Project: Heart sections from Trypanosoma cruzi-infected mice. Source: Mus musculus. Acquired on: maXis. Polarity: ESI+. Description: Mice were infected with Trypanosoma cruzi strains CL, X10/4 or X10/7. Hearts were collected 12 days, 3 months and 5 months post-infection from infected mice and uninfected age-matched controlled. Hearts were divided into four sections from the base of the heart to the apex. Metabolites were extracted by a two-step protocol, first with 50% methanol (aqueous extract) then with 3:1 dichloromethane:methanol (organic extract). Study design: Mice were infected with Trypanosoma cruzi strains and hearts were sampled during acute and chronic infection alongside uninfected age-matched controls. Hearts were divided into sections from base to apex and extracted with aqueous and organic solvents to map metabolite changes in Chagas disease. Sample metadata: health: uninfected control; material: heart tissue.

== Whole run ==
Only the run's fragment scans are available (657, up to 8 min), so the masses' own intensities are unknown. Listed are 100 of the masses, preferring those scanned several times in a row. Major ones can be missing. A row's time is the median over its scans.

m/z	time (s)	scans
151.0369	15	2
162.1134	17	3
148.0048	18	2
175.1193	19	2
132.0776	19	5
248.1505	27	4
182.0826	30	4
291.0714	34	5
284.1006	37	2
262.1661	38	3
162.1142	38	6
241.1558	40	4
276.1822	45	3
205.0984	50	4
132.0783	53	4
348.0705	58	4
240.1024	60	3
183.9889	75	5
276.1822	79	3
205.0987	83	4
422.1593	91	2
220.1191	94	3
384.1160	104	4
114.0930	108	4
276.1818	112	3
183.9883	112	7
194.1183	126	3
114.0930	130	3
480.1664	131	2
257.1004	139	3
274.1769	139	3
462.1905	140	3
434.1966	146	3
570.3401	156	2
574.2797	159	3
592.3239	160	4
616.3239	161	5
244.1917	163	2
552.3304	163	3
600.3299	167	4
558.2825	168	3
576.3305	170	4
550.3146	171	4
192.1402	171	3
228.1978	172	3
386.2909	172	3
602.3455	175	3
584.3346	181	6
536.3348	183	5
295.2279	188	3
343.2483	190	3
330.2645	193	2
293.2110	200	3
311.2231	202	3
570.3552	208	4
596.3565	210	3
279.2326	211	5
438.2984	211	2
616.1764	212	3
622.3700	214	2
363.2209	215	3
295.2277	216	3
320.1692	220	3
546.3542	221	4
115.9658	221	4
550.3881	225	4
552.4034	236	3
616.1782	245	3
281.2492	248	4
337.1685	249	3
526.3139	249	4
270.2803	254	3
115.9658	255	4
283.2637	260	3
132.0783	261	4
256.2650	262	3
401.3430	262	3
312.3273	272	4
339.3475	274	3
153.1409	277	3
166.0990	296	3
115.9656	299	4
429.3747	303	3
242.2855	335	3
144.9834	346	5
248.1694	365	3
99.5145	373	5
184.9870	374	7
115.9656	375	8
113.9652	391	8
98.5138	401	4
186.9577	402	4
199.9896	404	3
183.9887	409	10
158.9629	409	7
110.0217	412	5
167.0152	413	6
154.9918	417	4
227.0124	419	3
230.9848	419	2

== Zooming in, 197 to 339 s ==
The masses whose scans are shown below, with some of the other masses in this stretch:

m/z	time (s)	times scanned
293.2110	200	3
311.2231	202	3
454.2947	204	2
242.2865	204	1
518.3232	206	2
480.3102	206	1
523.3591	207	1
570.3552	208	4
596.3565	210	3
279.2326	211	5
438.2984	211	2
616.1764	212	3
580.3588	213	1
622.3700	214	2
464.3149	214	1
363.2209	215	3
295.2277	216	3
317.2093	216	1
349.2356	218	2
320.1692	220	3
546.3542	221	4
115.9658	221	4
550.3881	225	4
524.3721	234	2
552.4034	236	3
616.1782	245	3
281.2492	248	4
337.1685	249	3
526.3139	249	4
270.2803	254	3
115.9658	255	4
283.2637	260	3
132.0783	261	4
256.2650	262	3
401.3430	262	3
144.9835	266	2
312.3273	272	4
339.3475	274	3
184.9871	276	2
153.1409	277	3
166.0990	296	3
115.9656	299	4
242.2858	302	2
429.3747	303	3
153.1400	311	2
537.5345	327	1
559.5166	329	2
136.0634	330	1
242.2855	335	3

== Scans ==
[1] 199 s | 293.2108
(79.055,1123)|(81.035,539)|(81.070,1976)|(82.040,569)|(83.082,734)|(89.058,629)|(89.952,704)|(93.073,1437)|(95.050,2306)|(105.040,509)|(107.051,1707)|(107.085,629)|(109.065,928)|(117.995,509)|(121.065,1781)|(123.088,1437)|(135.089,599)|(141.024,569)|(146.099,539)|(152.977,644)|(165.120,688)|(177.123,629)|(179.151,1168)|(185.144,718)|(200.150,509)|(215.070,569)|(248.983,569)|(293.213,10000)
Ion formula probably C18H29O3+.

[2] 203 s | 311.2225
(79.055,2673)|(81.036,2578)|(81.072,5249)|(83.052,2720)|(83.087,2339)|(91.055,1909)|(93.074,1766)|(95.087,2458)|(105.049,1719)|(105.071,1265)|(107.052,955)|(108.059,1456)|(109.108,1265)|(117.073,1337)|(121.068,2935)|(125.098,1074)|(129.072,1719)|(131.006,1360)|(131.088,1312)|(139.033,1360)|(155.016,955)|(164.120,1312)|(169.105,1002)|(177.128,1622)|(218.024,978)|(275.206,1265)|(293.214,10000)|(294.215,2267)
Ion formula probably C18H31O4+.
Peaks: 79.055 C6H7+ | 81.072 C6H9+ | 83.052 C5H7O+ | 83.087 C6H11+ | 91.055 C7H7+ | 95.087 C7H11+ | 105.071 C8H9+ | 121.068 C8H9O+ | 125.098 C8H13O+ | 129.072 C10H9+ | 131.088 C10H11+ | 177.128 C12H17O+ | 275.206 C18H27O2+ | 293.214 C18H29O3+

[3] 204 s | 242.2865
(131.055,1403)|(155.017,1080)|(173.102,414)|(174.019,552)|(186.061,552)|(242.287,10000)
Ion formula probably C16H36N+. This scan alone may not settle the call.

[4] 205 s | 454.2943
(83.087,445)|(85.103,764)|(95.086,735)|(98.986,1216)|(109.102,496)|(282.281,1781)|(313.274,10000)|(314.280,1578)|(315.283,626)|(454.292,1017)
Likely the lipid LPE 16:0 (C21H44NO7P, [M+H]+).
Peaks: 83.087 C6H11+ | 85.103 C6H13+ | 95.086 C7H11+ | 98.986 H4O4P+ | 109.102 C8H13+ | 282.281 C18H36NO+ | 313.274 C19H37O3+ | 454.292 C21H45NO7P+ precursor

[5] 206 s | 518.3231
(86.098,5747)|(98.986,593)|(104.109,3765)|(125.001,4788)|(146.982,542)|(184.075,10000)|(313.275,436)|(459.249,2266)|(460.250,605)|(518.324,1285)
Ion formula probably C24H50NNaO7P+. Class: Glycerophospholipids. This scan alone may not settle the call.
Peaks: 86.098 C5H12N+ | 104.109 C5H14NO+ | 146.982 C2H5NaO4P+ | 313.275 C19H37O3+ | 459.249 C21H41NaO7P+

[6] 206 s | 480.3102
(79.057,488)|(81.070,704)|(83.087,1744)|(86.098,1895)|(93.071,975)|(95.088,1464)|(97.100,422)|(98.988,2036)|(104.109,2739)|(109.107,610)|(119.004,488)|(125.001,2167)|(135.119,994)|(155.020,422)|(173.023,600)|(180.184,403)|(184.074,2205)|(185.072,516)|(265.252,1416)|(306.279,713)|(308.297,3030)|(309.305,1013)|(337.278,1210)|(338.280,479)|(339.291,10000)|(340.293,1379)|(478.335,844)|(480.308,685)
The ion is C23H47NO7P+. This scan alone may not settle the call.
Peaks: 79.057 C6H7+ | 81.070 C6H9+ | 83.087 C6H11+ | 86.098 C5H12N+ | 93.071 C7H9+ | 104.109 C5H14NO+ | 125.001 C2H6O4P+ | 135.119 C10H15+ | 173.023 C3H10O6P+ | 184.074 C5H15NO4P+ | 265.252 C18H33O+ | 306.279 C20H36NO+ | 308.297 C20H38NO+ | 337.278 C21H37O3+ | 339.291 C21H39O3+ | 480.308 C23H47NO7P+ precursor

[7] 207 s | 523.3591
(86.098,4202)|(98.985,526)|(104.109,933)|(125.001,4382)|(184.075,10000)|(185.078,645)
Ion formula probably C26H53NO7P+. Class: Glycerophospholipids. The selected precursor is its M+1 isotope peak.

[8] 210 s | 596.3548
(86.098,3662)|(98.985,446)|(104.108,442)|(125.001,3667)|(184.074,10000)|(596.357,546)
Likely the lipid PC 20:1;O2 (C28H54NO10P, [M+H]+).
Peaks: 86.098 C5H12N+ | 98.985 H4O4P+ | 104.108 C5H14NO+ | 125.001 C2H6O4P+ | 184.074 C5H15NO4P+ | 596.357 C28H55NO10P+ precursor

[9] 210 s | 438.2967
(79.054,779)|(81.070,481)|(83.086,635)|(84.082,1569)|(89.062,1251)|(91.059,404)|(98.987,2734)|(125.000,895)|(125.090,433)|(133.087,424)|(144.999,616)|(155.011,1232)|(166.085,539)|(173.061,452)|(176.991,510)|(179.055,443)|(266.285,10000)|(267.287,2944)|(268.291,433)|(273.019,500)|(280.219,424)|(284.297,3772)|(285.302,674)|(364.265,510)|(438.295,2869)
Likely the lipid LPE O-16:1 (C21H44NO6P, [M+H]+).
Peaks: 79.054 C6H7+ | 81.070 C6H9+ | 83.086 C6H11+ | 84.082 C5H10N+ | 98.987 H4O4P+ | 125.000 C2H6O4P+ | 155.011 C3H8O5P+ | 266.285 C18H36N+ | 284.297 C18H38NO+ | 364.265 C18H39NO4P+

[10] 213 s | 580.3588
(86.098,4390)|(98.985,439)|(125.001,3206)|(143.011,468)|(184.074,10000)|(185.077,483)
Ion C28H55NO9P+, likely [M+H]+ of C28H54NO9P; structure open. Class: Glycerophospholipids.
Peaks: 86.098 C5H12N+ | 98.985 H4O4P+ | 125.001 C2H6O4P+ | 143.011 C2H8O5P+ | 184.074 C5H15NO4P+

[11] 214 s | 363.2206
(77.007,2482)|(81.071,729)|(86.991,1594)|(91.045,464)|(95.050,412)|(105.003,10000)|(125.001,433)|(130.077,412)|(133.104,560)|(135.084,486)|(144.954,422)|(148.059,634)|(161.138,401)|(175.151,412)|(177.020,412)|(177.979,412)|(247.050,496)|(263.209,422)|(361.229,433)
Ion formula probably C21H31O5+. This scan alone may not settle the call. Some main peaks are unassigned, so the spectrum may be mixed.

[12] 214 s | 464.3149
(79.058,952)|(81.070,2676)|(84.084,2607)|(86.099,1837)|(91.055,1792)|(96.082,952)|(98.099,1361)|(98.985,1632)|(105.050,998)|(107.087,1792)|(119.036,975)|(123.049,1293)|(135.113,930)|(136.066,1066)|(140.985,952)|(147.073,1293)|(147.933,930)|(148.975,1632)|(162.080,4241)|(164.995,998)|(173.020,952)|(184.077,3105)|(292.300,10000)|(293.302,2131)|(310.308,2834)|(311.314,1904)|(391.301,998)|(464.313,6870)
Tentatively the lipid LPE O-18:2 (C23H46NO6P, [M+H]+). This scan alone may not settle the call.
Peaks: 81.070 C6H9+ | 91.055 C7H7+ | 96.082 C6H10N+ | 98.985 H4O4P+ | 107.087 C8H11+ | 164.995 C4H6O5P+ | 292.300 C20H38N+ | 391.301 C21H44O4P+ | 464.313 C23H47NO6P+ precursor

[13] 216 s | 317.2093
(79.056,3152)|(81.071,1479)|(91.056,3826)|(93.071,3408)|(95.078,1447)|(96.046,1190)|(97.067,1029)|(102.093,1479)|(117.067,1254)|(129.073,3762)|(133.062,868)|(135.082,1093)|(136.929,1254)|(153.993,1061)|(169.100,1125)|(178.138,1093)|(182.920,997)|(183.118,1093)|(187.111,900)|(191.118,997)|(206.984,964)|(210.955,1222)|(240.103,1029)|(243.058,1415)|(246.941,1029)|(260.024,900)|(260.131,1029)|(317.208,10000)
Tentatively the lipid FA 18:3;O (C18H30O3, [M+Na]+). Another ion of the same compound would help confirm this.
Peaks: 79.056 C6H7+ | 81.071 C6H9+ | 91.056 C7H7+ | 93.071 C7H9+ | 97.067 C6H9O+ | 129.073 C10H9+ | 133.062 C7H10NaO+ | 135.082 C9H11O+ | 187.111 C11H16NaO+ | 317.208 C18H30NaO3+ precursor

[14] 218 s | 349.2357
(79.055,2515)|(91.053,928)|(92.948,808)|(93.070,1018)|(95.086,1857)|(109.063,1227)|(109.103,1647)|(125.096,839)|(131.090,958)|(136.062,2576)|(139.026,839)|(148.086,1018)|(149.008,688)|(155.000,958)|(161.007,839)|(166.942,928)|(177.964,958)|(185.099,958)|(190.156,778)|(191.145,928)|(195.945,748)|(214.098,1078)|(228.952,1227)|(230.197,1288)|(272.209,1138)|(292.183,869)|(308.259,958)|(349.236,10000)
Ion formula probably C21H33O4+. This scan alone may not settle the call.

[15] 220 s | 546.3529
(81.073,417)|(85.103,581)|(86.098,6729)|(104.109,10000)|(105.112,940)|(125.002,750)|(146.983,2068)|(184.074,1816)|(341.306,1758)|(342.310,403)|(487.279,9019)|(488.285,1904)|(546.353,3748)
Ion C26H54NNaO7P+, likely [M+Na]+ of C26H54NO7P; structure open. This scan alone may not settle the call.
Peaks: 85.103 C6H13+ | 86.098 C5H12N+ | 104.109 C5H14NO+ | 146.983 C2H5NaO4P+ | 341.306 C21H41O3+ | 487.279 C23H45NaO7P+ | 546.353 C26H54NNaO7P+ precursor

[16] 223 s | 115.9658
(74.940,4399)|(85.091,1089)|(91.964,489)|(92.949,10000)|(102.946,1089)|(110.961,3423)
Reads as inorganic or metal-containing ion.

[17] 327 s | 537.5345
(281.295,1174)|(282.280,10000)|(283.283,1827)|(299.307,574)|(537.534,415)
[M+H]+ of C34H68N2O2; a weak lead is N-[2-(hexadecanoylamino)ethyl]hexadecanamide, CCCCCCCCCCCCCCCC(=O)NCCNC(=O)CCCCCCCCCCCCCCC or something close to it.
Peaks: 281.295 C18H37N2+ | 282.280 C18H36NO+ | 299.307 C18H39N2O+ | 537.534 C34H69N2O2+ precursor

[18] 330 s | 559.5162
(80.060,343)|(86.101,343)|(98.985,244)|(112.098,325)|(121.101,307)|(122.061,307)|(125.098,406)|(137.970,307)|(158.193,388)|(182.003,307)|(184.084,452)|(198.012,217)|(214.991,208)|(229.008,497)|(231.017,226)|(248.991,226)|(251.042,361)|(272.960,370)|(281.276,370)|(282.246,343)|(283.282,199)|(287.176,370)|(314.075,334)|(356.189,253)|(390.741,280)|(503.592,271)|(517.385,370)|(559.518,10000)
Elutes with scan 17, and the two masses fit one molecule, C34H68N2O2, as [M+H]+ there and [M+Na]+ here. So this ion is probably C34H68N2NaO2+.

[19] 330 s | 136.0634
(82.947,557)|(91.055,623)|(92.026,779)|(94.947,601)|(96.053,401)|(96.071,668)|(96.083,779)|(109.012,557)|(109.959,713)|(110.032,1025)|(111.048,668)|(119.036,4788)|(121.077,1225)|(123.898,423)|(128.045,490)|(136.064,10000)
Ion formula probably C5H6N5+.

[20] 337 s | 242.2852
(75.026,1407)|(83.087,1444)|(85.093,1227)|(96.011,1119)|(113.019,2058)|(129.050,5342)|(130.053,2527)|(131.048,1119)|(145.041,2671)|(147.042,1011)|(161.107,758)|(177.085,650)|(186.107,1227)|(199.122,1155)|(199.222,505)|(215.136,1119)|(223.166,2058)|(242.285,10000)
Ion formula probably C16H36N+. This scan alone may not settle the call. Some main peaks are unassigned, so the spectrum may be mixed.

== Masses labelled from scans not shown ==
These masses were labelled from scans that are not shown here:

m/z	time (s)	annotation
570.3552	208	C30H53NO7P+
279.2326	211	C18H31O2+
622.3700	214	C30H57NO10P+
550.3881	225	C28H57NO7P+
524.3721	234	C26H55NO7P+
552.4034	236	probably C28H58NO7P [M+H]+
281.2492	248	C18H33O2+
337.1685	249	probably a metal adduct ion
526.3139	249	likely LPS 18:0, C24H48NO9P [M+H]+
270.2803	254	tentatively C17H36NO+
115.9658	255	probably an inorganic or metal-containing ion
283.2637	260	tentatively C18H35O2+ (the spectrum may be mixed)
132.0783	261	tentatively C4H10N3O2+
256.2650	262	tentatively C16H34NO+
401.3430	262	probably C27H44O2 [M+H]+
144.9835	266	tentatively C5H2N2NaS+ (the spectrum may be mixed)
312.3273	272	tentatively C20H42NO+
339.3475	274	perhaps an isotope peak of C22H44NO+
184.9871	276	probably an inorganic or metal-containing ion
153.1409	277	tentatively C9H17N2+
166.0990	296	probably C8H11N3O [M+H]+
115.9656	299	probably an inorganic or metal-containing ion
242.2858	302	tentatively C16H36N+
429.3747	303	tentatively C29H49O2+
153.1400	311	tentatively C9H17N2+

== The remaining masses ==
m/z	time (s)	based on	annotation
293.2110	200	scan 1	tentatively C18H29O3+
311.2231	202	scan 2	tentatively C18H31O4+
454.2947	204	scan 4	likely LPE 16:0, C21H44NO7P [M+H]+
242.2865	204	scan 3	tentatively C16H36N+
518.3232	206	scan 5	tentatively C24H50NNaO7P+
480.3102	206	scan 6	probably C23H47NO7P+
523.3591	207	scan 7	perhaps an isotope peak of C26H53NO7P+
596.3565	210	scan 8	likely PC 20:1;O2, C28H54NO10P [M+H]+
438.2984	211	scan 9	likely LPE O-16:1, C21H44NO6P [M+H]+
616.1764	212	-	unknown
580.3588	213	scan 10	probably C28H54NO9P [M+H]+
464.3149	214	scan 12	tentatively LPE O-18:2, C23H46NO6P [M+H]+
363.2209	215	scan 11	tentatively C21H31O5+ (the spectrum may be mixed)
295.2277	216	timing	probably [M+H]+ of the molecule that gives 317.2093 (tentatively FA 18:3;O)
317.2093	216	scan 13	tentatively FA 18:3;O, C18H30O3 [M+Na]+
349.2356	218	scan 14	tentatively C21H33O4+
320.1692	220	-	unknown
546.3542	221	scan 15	probably C26H54NO7P [M+Na]+
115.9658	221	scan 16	probably an inorganic or metal-containing ion
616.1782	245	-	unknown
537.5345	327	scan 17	tentatively N-[2-(hexadecanoylamino)ethyl]hexadecanamide or an isomer, C34H68N2O2 [M+H]+, usually a lab contaminant
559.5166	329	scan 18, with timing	probably [M+Na]+ of the molecule that gives 537.5345 (tentatively N-[2-(hexadecanoylamino)ethyl]hexadecanamide or an isomer), usually a lab contaminant
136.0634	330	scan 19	tentatively C5H6N5+
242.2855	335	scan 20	tentatively C16H36N+ (the spectrum may be mixed)

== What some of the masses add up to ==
- At 216 s, 2 masses probably come from one molecule, tentatively FA 18:3;O (C18H30O3): 317.2093 [M+Na]+ and 295.2277 [M+H]+.
- At 327 s, 2 masses probably come from one molecule, tentatively N-[2-(hexadecanoylamino)ethyl]hexadecanamide or an isomer (C34H68N2O2), usually a lab contaminant: 537.5345 [M+H]+ and 559.5166 [M+Na]+.